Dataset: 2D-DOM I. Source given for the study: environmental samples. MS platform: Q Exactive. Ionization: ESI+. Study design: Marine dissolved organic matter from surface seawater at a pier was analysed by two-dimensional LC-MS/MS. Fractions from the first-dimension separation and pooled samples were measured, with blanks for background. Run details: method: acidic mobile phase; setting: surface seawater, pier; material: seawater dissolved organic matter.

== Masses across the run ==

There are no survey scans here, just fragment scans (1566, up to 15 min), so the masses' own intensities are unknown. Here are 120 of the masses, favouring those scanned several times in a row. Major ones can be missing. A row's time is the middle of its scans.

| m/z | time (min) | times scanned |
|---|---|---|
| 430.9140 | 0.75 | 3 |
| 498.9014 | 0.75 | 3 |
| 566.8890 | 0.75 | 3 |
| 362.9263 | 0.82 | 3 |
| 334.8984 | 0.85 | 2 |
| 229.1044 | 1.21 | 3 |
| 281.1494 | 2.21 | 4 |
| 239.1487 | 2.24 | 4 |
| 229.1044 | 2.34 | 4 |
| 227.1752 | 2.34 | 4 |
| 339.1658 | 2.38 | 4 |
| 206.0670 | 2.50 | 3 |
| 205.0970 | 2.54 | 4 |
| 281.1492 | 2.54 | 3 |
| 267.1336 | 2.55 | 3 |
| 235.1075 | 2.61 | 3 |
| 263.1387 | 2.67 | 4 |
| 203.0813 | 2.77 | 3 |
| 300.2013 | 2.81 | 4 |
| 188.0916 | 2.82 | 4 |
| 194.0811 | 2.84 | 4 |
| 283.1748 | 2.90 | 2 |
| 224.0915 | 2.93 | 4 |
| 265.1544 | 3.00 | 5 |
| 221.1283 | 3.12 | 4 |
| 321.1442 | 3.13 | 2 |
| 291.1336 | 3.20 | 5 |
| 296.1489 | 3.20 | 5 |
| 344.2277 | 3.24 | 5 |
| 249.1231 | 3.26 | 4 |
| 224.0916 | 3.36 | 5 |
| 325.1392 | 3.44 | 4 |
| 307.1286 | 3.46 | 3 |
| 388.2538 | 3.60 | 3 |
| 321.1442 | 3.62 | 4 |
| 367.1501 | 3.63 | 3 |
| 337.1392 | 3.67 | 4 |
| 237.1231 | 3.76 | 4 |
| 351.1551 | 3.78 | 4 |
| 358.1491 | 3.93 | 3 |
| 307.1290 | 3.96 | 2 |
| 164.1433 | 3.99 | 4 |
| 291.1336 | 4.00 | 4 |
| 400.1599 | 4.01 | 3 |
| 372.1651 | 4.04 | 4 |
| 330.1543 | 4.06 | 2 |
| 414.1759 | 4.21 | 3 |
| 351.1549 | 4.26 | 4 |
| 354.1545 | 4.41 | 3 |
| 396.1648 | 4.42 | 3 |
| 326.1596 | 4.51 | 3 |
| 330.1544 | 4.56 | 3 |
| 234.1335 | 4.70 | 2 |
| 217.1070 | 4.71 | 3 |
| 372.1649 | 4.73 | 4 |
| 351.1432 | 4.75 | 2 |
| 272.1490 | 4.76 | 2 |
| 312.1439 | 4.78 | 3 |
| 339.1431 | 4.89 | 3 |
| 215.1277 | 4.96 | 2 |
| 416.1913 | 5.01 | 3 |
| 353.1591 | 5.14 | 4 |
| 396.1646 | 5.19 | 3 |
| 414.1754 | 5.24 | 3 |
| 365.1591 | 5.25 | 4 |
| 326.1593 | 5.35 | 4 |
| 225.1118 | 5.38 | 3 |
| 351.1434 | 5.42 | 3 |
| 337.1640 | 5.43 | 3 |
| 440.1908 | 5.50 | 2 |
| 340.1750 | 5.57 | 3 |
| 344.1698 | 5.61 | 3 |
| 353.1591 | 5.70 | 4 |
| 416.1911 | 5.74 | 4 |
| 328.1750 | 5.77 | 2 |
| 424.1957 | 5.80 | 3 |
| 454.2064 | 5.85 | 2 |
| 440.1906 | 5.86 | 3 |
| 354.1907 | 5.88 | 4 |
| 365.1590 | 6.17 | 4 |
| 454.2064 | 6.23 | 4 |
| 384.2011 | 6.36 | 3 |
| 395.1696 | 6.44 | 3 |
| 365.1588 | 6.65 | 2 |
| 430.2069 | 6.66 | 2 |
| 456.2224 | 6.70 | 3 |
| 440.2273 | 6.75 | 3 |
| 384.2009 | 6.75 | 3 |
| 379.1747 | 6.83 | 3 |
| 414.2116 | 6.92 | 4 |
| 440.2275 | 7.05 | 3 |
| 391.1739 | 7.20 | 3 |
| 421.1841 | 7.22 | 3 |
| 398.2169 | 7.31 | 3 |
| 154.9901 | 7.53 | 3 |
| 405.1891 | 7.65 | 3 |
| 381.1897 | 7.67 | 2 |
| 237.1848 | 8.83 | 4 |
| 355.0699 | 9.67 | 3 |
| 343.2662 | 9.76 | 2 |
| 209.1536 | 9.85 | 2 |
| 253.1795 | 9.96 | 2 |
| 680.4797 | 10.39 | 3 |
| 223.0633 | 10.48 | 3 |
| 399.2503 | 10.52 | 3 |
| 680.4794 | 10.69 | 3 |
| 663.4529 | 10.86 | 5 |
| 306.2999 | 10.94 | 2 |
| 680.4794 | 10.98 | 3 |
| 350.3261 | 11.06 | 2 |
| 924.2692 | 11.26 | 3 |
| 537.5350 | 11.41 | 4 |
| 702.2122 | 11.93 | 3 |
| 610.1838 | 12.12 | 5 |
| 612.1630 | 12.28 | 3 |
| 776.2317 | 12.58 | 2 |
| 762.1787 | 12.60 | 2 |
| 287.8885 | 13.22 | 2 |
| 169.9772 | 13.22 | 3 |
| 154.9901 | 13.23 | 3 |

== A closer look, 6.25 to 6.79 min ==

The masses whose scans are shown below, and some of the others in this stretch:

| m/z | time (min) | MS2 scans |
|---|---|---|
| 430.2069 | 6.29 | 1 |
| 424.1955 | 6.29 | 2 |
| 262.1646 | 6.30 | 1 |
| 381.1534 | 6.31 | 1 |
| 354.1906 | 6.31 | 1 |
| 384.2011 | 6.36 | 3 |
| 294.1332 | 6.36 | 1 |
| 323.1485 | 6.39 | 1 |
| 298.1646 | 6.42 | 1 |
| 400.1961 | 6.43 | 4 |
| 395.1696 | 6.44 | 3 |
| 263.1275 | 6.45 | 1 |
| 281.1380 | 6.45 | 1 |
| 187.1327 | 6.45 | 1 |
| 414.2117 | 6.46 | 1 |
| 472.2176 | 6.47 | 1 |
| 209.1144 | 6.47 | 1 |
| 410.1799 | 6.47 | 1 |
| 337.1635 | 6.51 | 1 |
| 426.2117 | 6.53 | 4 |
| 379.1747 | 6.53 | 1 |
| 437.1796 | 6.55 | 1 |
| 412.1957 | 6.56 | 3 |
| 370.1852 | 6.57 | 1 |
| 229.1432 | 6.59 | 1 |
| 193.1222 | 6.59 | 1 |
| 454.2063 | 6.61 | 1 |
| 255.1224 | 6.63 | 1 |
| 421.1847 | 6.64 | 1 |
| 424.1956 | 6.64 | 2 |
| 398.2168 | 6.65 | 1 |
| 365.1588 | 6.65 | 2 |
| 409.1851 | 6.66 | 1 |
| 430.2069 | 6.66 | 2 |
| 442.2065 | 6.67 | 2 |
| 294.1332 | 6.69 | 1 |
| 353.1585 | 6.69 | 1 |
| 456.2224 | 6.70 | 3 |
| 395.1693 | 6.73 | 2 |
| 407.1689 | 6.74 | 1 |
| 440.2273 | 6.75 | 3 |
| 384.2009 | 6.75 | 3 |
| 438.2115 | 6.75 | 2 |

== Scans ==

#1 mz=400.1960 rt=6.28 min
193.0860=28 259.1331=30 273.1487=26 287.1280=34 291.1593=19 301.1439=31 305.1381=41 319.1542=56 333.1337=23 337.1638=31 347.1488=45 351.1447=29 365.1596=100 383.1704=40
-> Ion C19H30NO8+, likely [M+NH4]+ of C19H26O8; structure open. Confidence 0.98.
Peaks:
383.1704 C19H27O8+ (loss of NH3)
365.1596 C19H25O7+ (loss of H2O + NH3)
351.1447 C18H23O7+
347.1488 C19H23O6+ (loss of 2 H2O + NH3)
337.1638 C18H25O6+ (loss of CH5NO2)
333.1337 C18H21O6+
319.1542 C18H23O5+
305.1381 C17H21O5+
301.1439 C18H21O4+
291.1593 C17H23O4+ (loss of C2H7NO4)
287.1280 C17H19O4+
273.1487 C17H21O3+
259.1331 C16H19O3+
193.0860 C11H13O3+

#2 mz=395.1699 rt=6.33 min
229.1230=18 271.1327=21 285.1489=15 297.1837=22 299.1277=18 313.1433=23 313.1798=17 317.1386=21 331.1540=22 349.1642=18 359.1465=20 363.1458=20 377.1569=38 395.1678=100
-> Precursor loses CH2O2 to 349.1642, CH2O2 + H2O to 331.1540.

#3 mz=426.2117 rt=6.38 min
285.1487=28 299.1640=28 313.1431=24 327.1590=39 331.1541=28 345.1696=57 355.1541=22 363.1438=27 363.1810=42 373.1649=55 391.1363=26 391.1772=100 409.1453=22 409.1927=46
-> Ion C21H32NO8+, likely [M+NH4]+ of C21H28O8; structure open. Confidence 0.96.
Peaks:
391.1772 C21H27O7+ (loss of H2O + NH3)
373.1649 C21H25O6+ (loss of 2 H2O + NH3)
363.1810 C20H27O6+ (loss of CH5NO2)
363.1438 C19H23O7+
355.1541 C21H23O5+
345.1696 C20H25O5+
331.1541 C19H23O5+
327.1590 C20H23O4+
313.1431 C19H21O4+
299.1640 C19H23O3+
285.1487 C18H21O3+

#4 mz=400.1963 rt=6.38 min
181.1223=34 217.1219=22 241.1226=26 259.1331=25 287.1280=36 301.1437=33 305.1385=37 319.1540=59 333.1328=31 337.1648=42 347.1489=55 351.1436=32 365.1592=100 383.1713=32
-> Ion C19H30NO8+, likely [M+NH4]+ of C19H26O8; structure open. Confidence 0.97.
Peaks:
383.1713 C19H27O8+ (loss of NH3)
365.1592 C19H25O7+ (loss of H2O + NH3)
351.1436 C18H23O7+
347.1489 C19H23O6+ (loss of 2 H2O + NH3)
337.1648 C18H25O6+ (loss of CH5NO2)
333.1328 C18H21O6+
319.1540 C18H23O5+
305.1385 C17H21O5+
301.1437 C18H21O4+
287.1280 C17H19O4+
259.1331 C16H19O3+
241.1226 C16H17O2+
217.1219 C14H17O2+ (loss of C5H13NO6)
181.1223 C11H17O2+

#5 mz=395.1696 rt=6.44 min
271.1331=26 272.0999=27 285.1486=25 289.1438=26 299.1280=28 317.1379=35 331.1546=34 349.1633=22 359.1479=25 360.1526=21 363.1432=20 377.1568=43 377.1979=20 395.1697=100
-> Ion C20H27O8+, likely [M+H]+ of C20H26O8; structure open. Confidence 0.92.
Peaks:
395.1697 C20H27O8+ precursor
363.1432 C19H23O7+ (loss of CH4O)
359.1479 C20H23O6+ (loss of 2 H2O)
331.1546 C19H23O5+ (loss of CH2O2 + H2O)
317.1379 C18H21O5+ (loss of C2H6O3)
299.1280 C18H19O4+
289.1438 C17H21O4+ (loss of C3H6O4)
285.1486 C18H21O3+ (loss of C2H6O5)
271.1331 C17H19O3+ (loss of C3H8O5)

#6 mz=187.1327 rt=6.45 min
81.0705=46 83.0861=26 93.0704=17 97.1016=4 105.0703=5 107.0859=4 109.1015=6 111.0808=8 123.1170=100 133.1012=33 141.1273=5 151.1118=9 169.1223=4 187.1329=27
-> Ion C10H19O3+, likely [M+H]+ of C10H18O3; structure open. Confidence 0.89.
Peaks:
187.1329 C10H19O3+ precursor
169.1223 C10H17O2+ (loss of H2O)
151.1118 C10H15O+ (loss of 2 H2O)
141.1273 C9H17O+ (loss of CH2O2)
133.1012 C10H13+ (loss of 3 H2O)
123.1170 C9H15+ (loss of CH2O2 + H2O)
111.0808 C7H11O+ (loss of C3H8O2)
109.1015 C8H13+ (loss of C2H6O3)
107.0859 C8H11+
105.0703 C8H9+
97.1016 C7H13+ (loss of C3H6O3)
93.0704 C7H9+
83.0861 C6H11+ (loss of C4H8O3)
81.0705 C6H9+ (loss of C4H10O3)

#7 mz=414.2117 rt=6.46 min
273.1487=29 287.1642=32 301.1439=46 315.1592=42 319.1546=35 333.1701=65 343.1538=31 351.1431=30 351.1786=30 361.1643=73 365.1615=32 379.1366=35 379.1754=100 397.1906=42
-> Ion C20H32NO8+, likely [M+NH4]+ of C20H28O8; structure open. Confidence 0.98.
Peaks:
379.1754 C20H27O7+ (loss of H2O + NH3)
361.1643 C20H25O6+ (loss of 2 H2O + NH3)
351.1431 C18H23O7+
343.1538 C20H23O5+
333.1701 C19H25O5+
319.1546 C18H23O5+
315.1592 C19H23O4+
301.1439 C18H21O4+
287.1642 C18H23O3+
273.1487 C17H21O3+

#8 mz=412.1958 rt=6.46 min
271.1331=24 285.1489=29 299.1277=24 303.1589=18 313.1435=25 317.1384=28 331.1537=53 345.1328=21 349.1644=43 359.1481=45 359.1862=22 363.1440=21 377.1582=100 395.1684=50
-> Ion C20H30NO8+, likely [M+NH4]+ of C20H26O8; structure open. Confidence 0.98.
Peaks:
363.1440 C19H23O7+
359.1481 C20H23O6+ (loss of 2 H2O + NH3)
349.1644 C19H25O6+ (loss of CH5NO2)
345.1328 C19H21O6+
331.1537 C19H23O5+
317.1384 C18H21O5+
313.1435 C19H21O4+
303.1589 C18H23O4+ (loss of C2H7NO4)
299.1277 C18H19O4+
285.1489 C18H21O3+
271.1331 C17H19O3+

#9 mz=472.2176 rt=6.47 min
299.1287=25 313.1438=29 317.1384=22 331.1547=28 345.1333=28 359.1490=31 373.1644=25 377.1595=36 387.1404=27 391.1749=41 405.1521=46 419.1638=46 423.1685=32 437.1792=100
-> The ion is C22H34NO10+.

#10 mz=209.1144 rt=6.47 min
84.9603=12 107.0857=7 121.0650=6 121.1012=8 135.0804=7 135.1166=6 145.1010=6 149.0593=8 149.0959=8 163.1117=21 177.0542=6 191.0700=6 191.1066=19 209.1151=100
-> Appears at about the same time as scan 6, and together they fit one molecule, C10H18O3, as [M+H]+ there and [M+Na]+ here. The ion is then C10H18NaO3+.

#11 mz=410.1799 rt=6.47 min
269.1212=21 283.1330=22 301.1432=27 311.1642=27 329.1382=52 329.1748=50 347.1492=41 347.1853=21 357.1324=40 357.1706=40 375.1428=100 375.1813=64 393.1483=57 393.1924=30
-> Ion C20H28NO8+, likely [M+NH4]+ of C20H24O8; structure open. Confidence 0.94.
Peaks:
375.1428 C20H23O7+ (loss of H2O + NH3)
357.1324 C20H21O6+ (loss of 2 H2O + NH3)
347.1492 C19H23O6+ (loss of CH5NO2)
329.1382 C19H21O5+
301.1432 C18H21O4+ (loss of C2H7NO4)
283.1330 C18H19O3+

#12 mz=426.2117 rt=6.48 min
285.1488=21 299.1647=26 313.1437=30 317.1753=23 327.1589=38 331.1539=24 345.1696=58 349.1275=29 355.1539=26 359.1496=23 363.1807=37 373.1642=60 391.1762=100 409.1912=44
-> Ion C21H32NO8+, likely [M+NH4]+ of C21H28O8; structure open. Confidence 0.96.
Peaks:
391.1762 C21H27O7+ (loss of H2O + NH3)
373.1642 C21H25O6+ (loss of 2 H2O + NH3)
363.1807 C20H27O6+ (loss of CH5NO2)
359.1496 C20H23O6+
355.1539 C21H23O5+
349.1275 C18H21O7+
345.1696 C20H25O5+
331.1539 C19H23O5+
327.1589 C20H23O4+
317.1753 C19H25O4+ (loss of C2H7NO4)
313.1437 C19H21O4+
299.1647 C19H23O3+
285.1488 C18H21O3+

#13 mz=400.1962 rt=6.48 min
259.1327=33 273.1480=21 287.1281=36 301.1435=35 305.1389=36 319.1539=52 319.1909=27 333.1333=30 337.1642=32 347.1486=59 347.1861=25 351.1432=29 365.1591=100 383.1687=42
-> Ion C19H30NO8+, likely [M+NH4]+ of C19H26O8; structure open. Confidence 0.97.
Peaks:
365.1591 C19H25O7+ (loss of H2O + NH3)
351.1432 C18H23O7+
347.1486 C19H23O6+ (loss of 2 H2O + NH3)
337.1642 C18H25O6+ (loss of CH5NO2)
333.1333 C18H21O6+
319.1539 C18H23O5+
305.1389 C17H21O5+
301.1435 C18H21O4+
287.1281 C17H19O4+
273.1480 C17H21O3+
259.1327 C16H19O3+

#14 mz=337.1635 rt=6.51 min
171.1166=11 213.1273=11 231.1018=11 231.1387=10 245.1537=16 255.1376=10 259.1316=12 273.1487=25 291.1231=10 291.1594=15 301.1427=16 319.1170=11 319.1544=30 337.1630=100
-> The ion is C18H25O6+. Confidence 1.00.
Peaks:
337.1630 C18H25O6+ precursor
319.1544 C18H23O5+ (loss of H2O)
301.1427 C18H21O4+ (loss of 2 H2O)
291.1594 C17H23O4+ (loss of CH2O2)
291.1231 C16H19O5+ (loss of C2H6O)
273.1487 C17H21O3+ (loss of CH2O2 + H2O)
255.1376 C17H19O2+
245.1537 C16H21O2+ (loss of C2H4O4)
231.1387 C15H19O2+ (loss of C3H6O4)
231.1018 C14H15O3+ (loss of C4H10O3)
213.1273 C15H17O+ (loss of C3H8O5)
171.1166 C13H15+ (loss of C5H10O6)

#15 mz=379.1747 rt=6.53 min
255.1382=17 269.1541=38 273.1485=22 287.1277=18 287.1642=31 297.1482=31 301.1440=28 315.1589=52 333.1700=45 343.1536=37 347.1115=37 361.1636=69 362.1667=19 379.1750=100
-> Comes out with scan 7, and the two masses fit one molecule, C20H28O8, as [M+NH4]+ there and [M+H-H2O]+ here. The ion is then C20H27O7+.
Peaks:
379.1750 C20H27O7+ precursor
361.1636 C20H25O6+ (loss of H2O)
343.1536 C20H23O5+ (loss of 2 H2O)
333.1700 C19H25O5+ (loss of CH2O2)
315.1589 C19H23O4+ (loss of CH2O2 + H2O)
301.1440 C18H21O4+ (loss of C2H6O3)
297.1482 C19H21O3+
287.1642 C18H23O3+ (loss of C2H4O4)
287.1277 C17H19O4+ (loss of C3H8O3)
273.1485 C17H21O3+ (loss of C3H6O4)
269.1541 C18H21O2+ (loss of C2H6O5)
255.1382 C17H19O2+ (loss of C3H8O5)

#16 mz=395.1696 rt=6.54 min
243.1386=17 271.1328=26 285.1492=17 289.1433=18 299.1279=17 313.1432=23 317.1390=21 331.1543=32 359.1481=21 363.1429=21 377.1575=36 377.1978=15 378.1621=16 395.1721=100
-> Ion C20H27O8+, likely [M+H]+ of C20H26O8; structure open. Confidence 0.94.
Peaks:
395.1721 C20H27O8+ precursor
363.1429 C19H23O7+ (loss of CH4O)
359.1481 C20H23O6+ (loss of 2 H2O)
331.1543 C19H23O5+ (loss of CH2O2 + H2O)
317.1390 C18H21O5+ (loss of C2H6O3)
313.1432 C19H21O4+
299.1279 C18H19O4+
289.1433 C17H21O4+ (loss of C3H6O4)
285.1492 C18H21O3+ (loss of C2H6O5)
271.1328 C17H19O3+ (loss of C3H8O5)
243.1386 C16H19O2+ (loss of C4H8O6)

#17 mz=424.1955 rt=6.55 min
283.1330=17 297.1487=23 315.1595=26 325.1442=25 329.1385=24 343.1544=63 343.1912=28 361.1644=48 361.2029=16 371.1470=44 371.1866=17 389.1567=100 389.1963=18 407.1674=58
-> Ion C21H30NO8+, likely [M+NH4]+ of C21H26O8; structure open. Confidence 0.94.
Peaks:
361.1644 C20H25O6+ (loss of CH5NO2)
343.1544 C20H23O5+
329.1385 C19H21O5+
325.1442 C20H21O4+
315.1595 C19H23O4+ (loss of C2H7NO4)
297.1487 C19H21O3+
283.1330 C18H19O3+

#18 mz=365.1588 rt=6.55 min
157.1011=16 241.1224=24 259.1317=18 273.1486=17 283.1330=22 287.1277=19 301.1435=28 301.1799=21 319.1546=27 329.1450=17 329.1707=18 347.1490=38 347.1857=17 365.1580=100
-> The ion is C19H25O7+. Confidence 1.00.
Peaks:
365.1580 C19H25O7+ precursor
347.1490 C19H23O6+ (loss of H2O)
319.1546 C18H23O5+ (loss of CH2O2)
301.1435 C18H21O4+ (loss of CH2O2 + H2O)
287.1277 C17H19O4+ (loss of C2H6O3)
283.1330 C18H19O3+
273.1486 C17H21O3+ (loss of C2H4O4)
241.1224 C16H17O2+ (loss of C3H8O5)
157.1011 C12H13+

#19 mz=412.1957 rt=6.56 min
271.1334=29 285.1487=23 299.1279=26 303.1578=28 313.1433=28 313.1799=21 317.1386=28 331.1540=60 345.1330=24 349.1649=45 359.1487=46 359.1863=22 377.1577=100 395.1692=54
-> Ion C20H30NO8+, likely [M+NH4]+ of C20H26O8; structure open. Confidence 0.97.
Peaks:
395.1692 C20H27O8+ (loss of NH3)
359.1487 C20H23O6+ (loss of 2 H2O + NH3)
349.1649 C19H25O6+ (loss of CH5NO2)
345.1330 C19H21O6+
331.1540 C19H23O5+
317.1386 C18H21O5+
313.1433 C19H21O4+
299.1279 C18H19O4+
285.1487 C18H21O3+
271.1334 C17H19O3+

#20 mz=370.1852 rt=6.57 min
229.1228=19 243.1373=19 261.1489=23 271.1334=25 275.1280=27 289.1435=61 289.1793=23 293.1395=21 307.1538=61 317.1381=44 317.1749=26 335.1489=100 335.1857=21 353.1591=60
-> Ion C18H28NO7+, likely [M+NH4]+ of C18H24O7; structure open. Confidence 0.96.
Peaks:
353.1591 C18H25O7+ (loss of NH3)
335.1489 C18H23O6+ (loss of H2O + NH3)
317.1381 C18H21O5+ (loss of 2 H2O + NH3)
307.1538 C17H23O5+ (loss of CH5NO2)
293.1395 C16H21O5+ (loss of C2H7NO2)
289.1435 C17H21O4+
275.1280 C16H19O4+
271.1334 C17H19O3+
261.1489 C16H21O3+ (loss of C2H7NO4)
243.1373 C16H19O2+
229.1228 C15H17O2+

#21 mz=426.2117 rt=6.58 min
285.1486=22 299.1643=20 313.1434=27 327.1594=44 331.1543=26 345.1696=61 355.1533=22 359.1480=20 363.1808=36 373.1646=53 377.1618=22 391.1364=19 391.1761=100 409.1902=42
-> Ion C21H32NO8+, likely [M+NH4]+ of C21H28O8; structure open. Confidence 0.94.
Peaks:
391.1761 C21H27O7+ (loss of H2O + NH3)
373.1646 C21H25O6+ (loss of 2 H2O + NH3)
363.1808 C20H27O6+ (loss of CH5NO2)
359.1480 C20H23O6+
355.1533 C21H23O5+
345.1696 C20H25O5+
331.1543 C19H23O5+
327.1594 C20H23O4+
313.1434 C19H21O4+
299.1643 C19H23O3+
285.1486 C18H21O3+

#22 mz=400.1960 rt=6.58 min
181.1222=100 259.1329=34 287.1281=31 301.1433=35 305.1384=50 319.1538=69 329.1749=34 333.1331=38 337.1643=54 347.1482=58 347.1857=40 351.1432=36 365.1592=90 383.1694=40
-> Ion C19H30NO8+, likely [M+NH4]+ of C19H26O8; structure open. Confidence 0.98.
Peaks:
383.1694 C19H27O8+ (loss of NH3)
365.1592 C19H25O7+ (loss of H2O + NH3)
351.1432 C18H23O7+
347.1482 C19H23O6+ (loss of 2 H2O + NH3)
337.1643 C18H25O6+ (loss of CH5NO2)
333.1331 C18H21O6+
319.1538 C18H23O5+
305.1384 C17H21O5+
301.1433 C18H21O4+
287.1281 C17H19O4+
259.1329 C16H19O3+
181.1222 C11H17O2+

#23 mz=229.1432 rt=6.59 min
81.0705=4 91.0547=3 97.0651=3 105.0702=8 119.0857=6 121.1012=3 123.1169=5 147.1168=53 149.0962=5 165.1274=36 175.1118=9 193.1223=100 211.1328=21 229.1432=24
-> Tentatively the lipid FA 12:2;O2 (C12H20O4, [M+H]+). Confidence 0.53.
Peaks:
229.1432 C12H21O4+ precursor
211.1328 C12H19O3+ (loss of H2O)
193.1223 C12H17O2+ (loss of 2 H2O)
175.1118 C12H15O+ (loss of 3 H2O)
165.1274 C11H17O+ (loss of CH2O2 + H2O)
149.0962 C10H13O+
147.1168 C11H15+
123.1169 C9H15+ (loss of C3H6O4)
119.0857 C9H11+
105.0702 C8H9+
81.0705 C6H9+ (loss of C6H12O4)

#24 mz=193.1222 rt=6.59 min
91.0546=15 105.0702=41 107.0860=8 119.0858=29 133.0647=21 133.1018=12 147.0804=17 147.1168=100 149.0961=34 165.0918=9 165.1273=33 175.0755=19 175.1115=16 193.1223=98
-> Appears at about the same time as scan 23, and the two masses fit one molecule, C12H20O4, as [M+H]+ there and [M+H-2H2O]+ here. So this ion is probably C12H17O2+.
Peaks:
193.1223 C12H17O2+ precursor
175.1115 C12H15O+ (loss of H2O)
165.1273 C11H17O+ (loss of CO)
165.0918 C10H13O2+ (loss of C2H4)
149.0961 C10H13O+ (loss of C2H4O)
147.1168 C11H15+ (loss of CH2O2)
147.0804 C10H11O+ (loss of C2H6O)
133.1018 C10H13+ (loss of C2H4O2)
133.0647 C9H9O+ (loss of C3H8O)
119.0858 C9H11+ (loss of C3H6O2)
107.0860 C8H11+ (loss of C4H6O2)
105.0702 C8H9+ (loss of C4H8O2)
91.0546 C7H7+ (loss of C5H10O2)

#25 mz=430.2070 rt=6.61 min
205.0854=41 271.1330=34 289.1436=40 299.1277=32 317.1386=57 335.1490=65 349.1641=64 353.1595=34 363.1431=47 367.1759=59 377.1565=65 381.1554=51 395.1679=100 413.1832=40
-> Ion C20H32NO9+, likely [M+NH4]+ of C20H28O9; structure open. Confidence 0.96.
Peaks:
381.1554 C19H25O8+
367.1759 C19H27O7+ (loss of CH5NO2)
363.1431 C19H23O7+
353.1595 C18H25O7+ (loss of C2H7NO2)
349.1641 C19H25O6+
335.1490 C18H23O6+
317.1386 C18H21O5+
299.1277 C18H19O4+
289.1436 C17H21O4+
271.1330 C17H19O3+
205.0854 C12H13O3+

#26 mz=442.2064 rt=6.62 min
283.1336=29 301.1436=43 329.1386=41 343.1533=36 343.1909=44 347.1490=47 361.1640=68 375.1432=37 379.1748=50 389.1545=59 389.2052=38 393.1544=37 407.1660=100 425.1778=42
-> The ion is C21H32NO9+. Confidence 1.00.
Peaks:
393.1544 C20H25O8+
389.2052 C18H31NO8+•
379.1748 C20H27O7+ (loss of CH5NO2)
375.1432 C20H23O7+
361.1640 C20H25O6+
347.1490 C19H23O6+
343.1533 C20H23O5+
329.1386 C19H21O5+
301.1436 C18H21O4+
283.1336 C18H19O3+

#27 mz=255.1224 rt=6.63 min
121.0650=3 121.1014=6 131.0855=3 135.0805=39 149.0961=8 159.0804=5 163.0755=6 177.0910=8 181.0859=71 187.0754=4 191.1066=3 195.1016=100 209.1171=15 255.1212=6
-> Ion C13H19O5+, likely [M+H]+ of C13H18O5; structure open. Confidence 0.93.
Peaks:
255.1212 C13H19O5+ precursor
209.1171 C12H17O3+ (loss of CH2O2)
195.1016 C11H15O3+ (loss of C2H4O2)
187.0754 C12H11O2+
181.0859 C10H13O3+ (loss of C3H6O2)
177.0910 C11H13O2+ (loss of C2H6O3)
163.0755 C10H11O2+ (loss of C3H8O3)
159.0804 C11H11O+
149.0961 C10H13O+ (loss of C3H6O4)
135.0805 C9H11O+ (loss of C4H8O4)
121.1014 C9H13+ (loss of C4H6O5)

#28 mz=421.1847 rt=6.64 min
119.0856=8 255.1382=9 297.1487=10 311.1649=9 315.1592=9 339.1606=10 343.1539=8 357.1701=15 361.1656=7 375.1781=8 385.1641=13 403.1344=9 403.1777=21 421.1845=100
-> Ion C22H29O8+, likely [M+H]+ of C22H28O8; structure open. Confidence 0.84.
Peaks:
421.1845 C22H29O8+ precursor
385.1641 C22H25O6+ (loss of 2 H2O)
361.1656 C20H25O6+ (loss of C2H4O2)
357.1701 C21H25O5+ (loss of CH2O2 + H2O)
343.1539 C20H23O5+ (loss of C2H6O3)
339.1606 C21H23O4+
315.1592 C19H23O4+ (loss of C3H6O4)
311.1649 C20H23O3+ (loss of C2H6O5)
297.1487 C19H21O3+ (loss of C3H8O5)
255.1382 C17H19O2+ (loss of C5H10O6)
119.0856 C9H11+

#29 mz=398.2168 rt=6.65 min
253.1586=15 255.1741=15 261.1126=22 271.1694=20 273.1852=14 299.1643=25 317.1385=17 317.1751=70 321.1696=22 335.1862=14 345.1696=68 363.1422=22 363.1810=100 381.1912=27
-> Ion C20H32NO7+, likely [M+NH4]+ of C20H28O7; structure open. Confidence 0.99.
Peaks:
381.1912 C20H29O7+ (loss of NH3)
363.1810 C20H27O6+ (loss of H2O + NH3)
345.1696 C20H25O5+ (loss of 2 H2O + NH3)
335.1862 C19H27O5+ (loss of CH5NO2)
321.1696 C18H25O5+ (loss of C2H7NO2)
317.1751 C19H25O4+
317.1385 C18H21O5+
299.1643 C19H23O3+
273.1852 C18H25O2+ (loss of C2H7NO5)
271.1694 C18H23O2+
255.1741 C18H23O+
253.1586 C18H21O+

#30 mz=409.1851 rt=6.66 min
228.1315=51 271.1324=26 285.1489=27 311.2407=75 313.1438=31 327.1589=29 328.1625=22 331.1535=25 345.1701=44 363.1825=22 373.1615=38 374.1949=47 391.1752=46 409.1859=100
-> Ion formula probably C21H29O8+. Confidence 0.86. Likely class: Prenol lipids.
Peaks:
409.1859 C21H29O8+ precursor
391.1752 C21H27O7+ (loss of H2O)
345.1701 C20H25O5+ (loss of CH2O2 + H2O)
331.1535 C19H23O5+ (loss of C2H6O3)
327.1589 C20H23O4+
313.1438 C19H21O4+
285.1489 C18H21O3+ (loss of C3H8O5)
271.1324 C17H19O3+ (loss of C4H10O5)

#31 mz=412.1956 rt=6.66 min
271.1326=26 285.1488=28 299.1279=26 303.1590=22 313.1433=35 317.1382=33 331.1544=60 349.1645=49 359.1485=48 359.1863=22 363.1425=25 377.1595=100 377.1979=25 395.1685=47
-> Ion C20H30NO8+, likely [M+NH4]+ of C20H26O8; structure open. Confidence 0.97.
Peaks:
377.1595 C20H25O7+ (loss of H2O + NH3)
359.1485 C20H23O6+ (loss of 2 H2O + NH3)
349.1645 C19H25O6+ (loss of CH5NO2)
331.1544 C19H23O5+
317.1382 C18H21O5+
313.1433 C19H21O4+
303.1590 C18H23O4+ (loss of C2H7NO4)
299.1279 C18H19O4+
285.1488 C18H21O3+
271.1326 C17H19O3+

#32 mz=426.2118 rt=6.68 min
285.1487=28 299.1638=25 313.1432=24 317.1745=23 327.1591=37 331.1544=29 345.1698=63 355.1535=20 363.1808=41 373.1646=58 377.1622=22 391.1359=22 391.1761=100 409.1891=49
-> Ion C21H32NO8+, likely [M+NH4]+ of C21H28O8; structure open. Confidence 0.94.
Peaks:
391.1761 C21H27O7+ (loss of H2O + NH3)
373.1646 C21H25O6+ (loss of 2 H2O + NH3)
363.1808 C20H27O6+ (loss of CH5NO2)
355.1535 C21H23O5+
345.1698 C20H25O5+
331.1544 C19H23O5+
327.1591 C20H23O4+
317.1745 C19H25O4+ (loss of C2H7NO4)
313.1432 C19H21O4+
299.1638 C19H23O3+
285.1487 C18H21O3+

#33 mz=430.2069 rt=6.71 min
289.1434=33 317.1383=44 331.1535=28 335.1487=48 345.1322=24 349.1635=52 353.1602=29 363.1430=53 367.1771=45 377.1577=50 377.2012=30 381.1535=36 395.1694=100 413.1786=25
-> Ion C20H32NO9+, likely [M+NH4]+ of C20H28O9; structure open. Confidence 0.96.
Peaks:
395.1694 C20H27O8+ (loss of H2O + NH3)
381.1535 C19H25O8+
363.1430 C19H23O7+
353.1602 C18H25O7+ (loss of C2H7NO2)
335.1487 C18H23O6+
331.1535 C19H23O5+
317.1383 C18H21O5+
289.1434 C17H21O4+

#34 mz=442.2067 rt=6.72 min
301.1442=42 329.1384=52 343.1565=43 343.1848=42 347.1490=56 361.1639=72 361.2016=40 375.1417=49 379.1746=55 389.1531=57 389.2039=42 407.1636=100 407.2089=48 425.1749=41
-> The ion is C21H32NO9+. Confidence 1.00.
Peaks:
389.2039 C18H31NO8+•
379.1746 C20H27O7+ (loss of CH5NO2)
361.1639 C20H25O6+
347.1490 C19H23O6+
329.1384 C19H21O5+
301.1442 C18H21O4+

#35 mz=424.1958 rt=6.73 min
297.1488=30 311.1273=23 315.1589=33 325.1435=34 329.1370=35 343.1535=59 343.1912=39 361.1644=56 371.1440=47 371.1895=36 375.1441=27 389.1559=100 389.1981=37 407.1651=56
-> Ion C21H30NO8+, likely [M+NH4]+ of C21H26O8; structure open. Confidence 0.93.
Peaks:
375.1441 C20H23O7+
361.1644 C20H25O6+ (loss of CH5NO2)
343.1535 C20H23O5+
325.1435 C20H21O4+
315.1589 C19H23O4+ (loss of C2H7NO4)
311.1273 C19H19O4+
297.1488 C19H21O3+

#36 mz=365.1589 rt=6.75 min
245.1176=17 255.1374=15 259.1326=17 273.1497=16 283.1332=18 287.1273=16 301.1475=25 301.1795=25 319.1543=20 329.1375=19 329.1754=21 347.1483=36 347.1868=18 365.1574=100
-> Precursor loses H2O to 347.1483, 2 H2O to 329.1375, CH2O2 to 319.1543.

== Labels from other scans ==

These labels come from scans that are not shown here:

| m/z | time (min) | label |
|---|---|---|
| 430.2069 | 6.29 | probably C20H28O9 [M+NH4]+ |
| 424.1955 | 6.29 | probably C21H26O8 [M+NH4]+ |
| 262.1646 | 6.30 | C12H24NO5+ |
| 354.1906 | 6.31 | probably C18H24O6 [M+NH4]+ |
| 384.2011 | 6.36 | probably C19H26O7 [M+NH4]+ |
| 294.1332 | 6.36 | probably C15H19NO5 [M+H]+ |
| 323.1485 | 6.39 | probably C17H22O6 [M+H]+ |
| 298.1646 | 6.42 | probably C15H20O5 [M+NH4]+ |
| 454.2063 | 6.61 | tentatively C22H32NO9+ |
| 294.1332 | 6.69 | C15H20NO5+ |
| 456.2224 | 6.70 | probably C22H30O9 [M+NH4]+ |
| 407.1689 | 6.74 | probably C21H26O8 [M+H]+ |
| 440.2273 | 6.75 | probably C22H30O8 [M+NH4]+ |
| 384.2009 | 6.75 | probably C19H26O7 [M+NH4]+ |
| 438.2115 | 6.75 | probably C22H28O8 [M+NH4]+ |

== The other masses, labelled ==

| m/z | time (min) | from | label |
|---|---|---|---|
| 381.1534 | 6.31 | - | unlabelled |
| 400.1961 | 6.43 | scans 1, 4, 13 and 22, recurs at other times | probably C19H26O8 [M+NH4]+ (perhaps background, or a peak's tail) |
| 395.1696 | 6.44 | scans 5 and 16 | probably C20H26O8 [M+H]+ |
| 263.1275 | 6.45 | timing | probably [M+H-H2O]+ of the molecule that gives 298.1646 (C15H20O5) |
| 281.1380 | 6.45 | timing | probably [M+H]+ of the molecule that gives 298.1646 (C15H20O5) |
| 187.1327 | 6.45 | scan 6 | probably C10H18O3 [M+H]+ |
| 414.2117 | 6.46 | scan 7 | probably C20H28O8 [M+NH4]+ |
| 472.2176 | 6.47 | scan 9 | probably C22H34NO10+ |
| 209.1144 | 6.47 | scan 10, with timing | probably [M+Na]+ of the molecule that gives 187.1327 (C10H18O3) |
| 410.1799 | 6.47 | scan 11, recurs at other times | probably C20H24O8 [M+NH4]+ (perhaps background, or a peak's tail) |
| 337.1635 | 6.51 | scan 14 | C18H25O6+ |
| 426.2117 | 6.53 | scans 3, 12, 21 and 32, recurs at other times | probably C21H28O8 [M+NH4]+ (perhaps background, or a peak's tail) |
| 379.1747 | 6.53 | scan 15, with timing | probably [M+H-H2O]+ of the molecule that gives 414.2117 (C20H28O8) |
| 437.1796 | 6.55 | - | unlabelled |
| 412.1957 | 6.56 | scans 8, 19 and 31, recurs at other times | probably C20H26O8 [M+NH4]+ (perhaps background, or a peak's tail) |
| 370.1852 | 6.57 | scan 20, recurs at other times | probably C18H24O7 [M+NH4]+ (perhaps background, or a peak's tail) |
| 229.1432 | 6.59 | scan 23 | tentatively FA 12:2;O2, C12H20O4 [M+H]+ |
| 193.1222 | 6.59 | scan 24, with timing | probably [M+H-2H2O]+ of the molecule that gives 229.1432 (tentatively FA 12:2;O2) |
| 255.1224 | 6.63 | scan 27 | probably C13H18O5 [M+H]+ |
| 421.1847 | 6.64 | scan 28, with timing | probably [M+H-H2O]+ of the molecule that gives 456.2224 (C22H30O9) |
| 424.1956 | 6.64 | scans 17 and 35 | probably C21H26O8 [M+NH4]+ |
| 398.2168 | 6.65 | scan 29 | probably C20H28O7 [M+NH4]+ |
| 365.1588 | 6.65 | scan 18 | C19H25O7+ |
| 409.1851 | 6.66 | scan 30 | tentatively C21H29O8+ |
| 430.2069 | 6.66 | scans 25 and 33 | probably C20H28O9 [M+NH4]+ |
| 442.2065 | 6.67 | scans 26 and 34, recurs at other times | C21H32NO9+ (perhaps background, or a peak's tail) |
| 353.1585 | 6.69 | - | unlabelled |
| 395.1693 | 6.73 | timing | probably [M+H-H2O]+ of the molecule that gives 430.2069 (C20H28O9) |

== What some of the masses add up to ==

- At 6.42 min, 3 masses probably come from one molecule, C15H20O5: 298.1646 [M+NH4]+, 281.1380 [M+H]+ and 263.1275 [M+H-H2O]+.
- At 6.45 min, 2 masses probably come from one molecule, C10H18O3: 187.1327 [M+H]+ and 209.1144 [M+Na]+.
- At 6.46 min, 2 masses probably come from one molecule, C20H28O8: 414.2117 [M+NH4]+ and 379.1747 [M+H-H2O]+.
- At 6.59 min, 2 masses probably come from one molecule, tentatively FA 12:2;O2 (C12H20O4): 229.1432 [M+H]+ and 193.1222 [M+H-2H2O]+.
- At 6.66 min, 2 masses probably come from one molecule, C20H28O9: 430.2069 [M+NH4]+ and 395.1693 [M+H-H2O]+.
- At 6.70 min, 2 masses probably come from one molecule, C22H30O9: 456.2224 [M+NH4]+ and 421.1847 [M+H-H2O]+.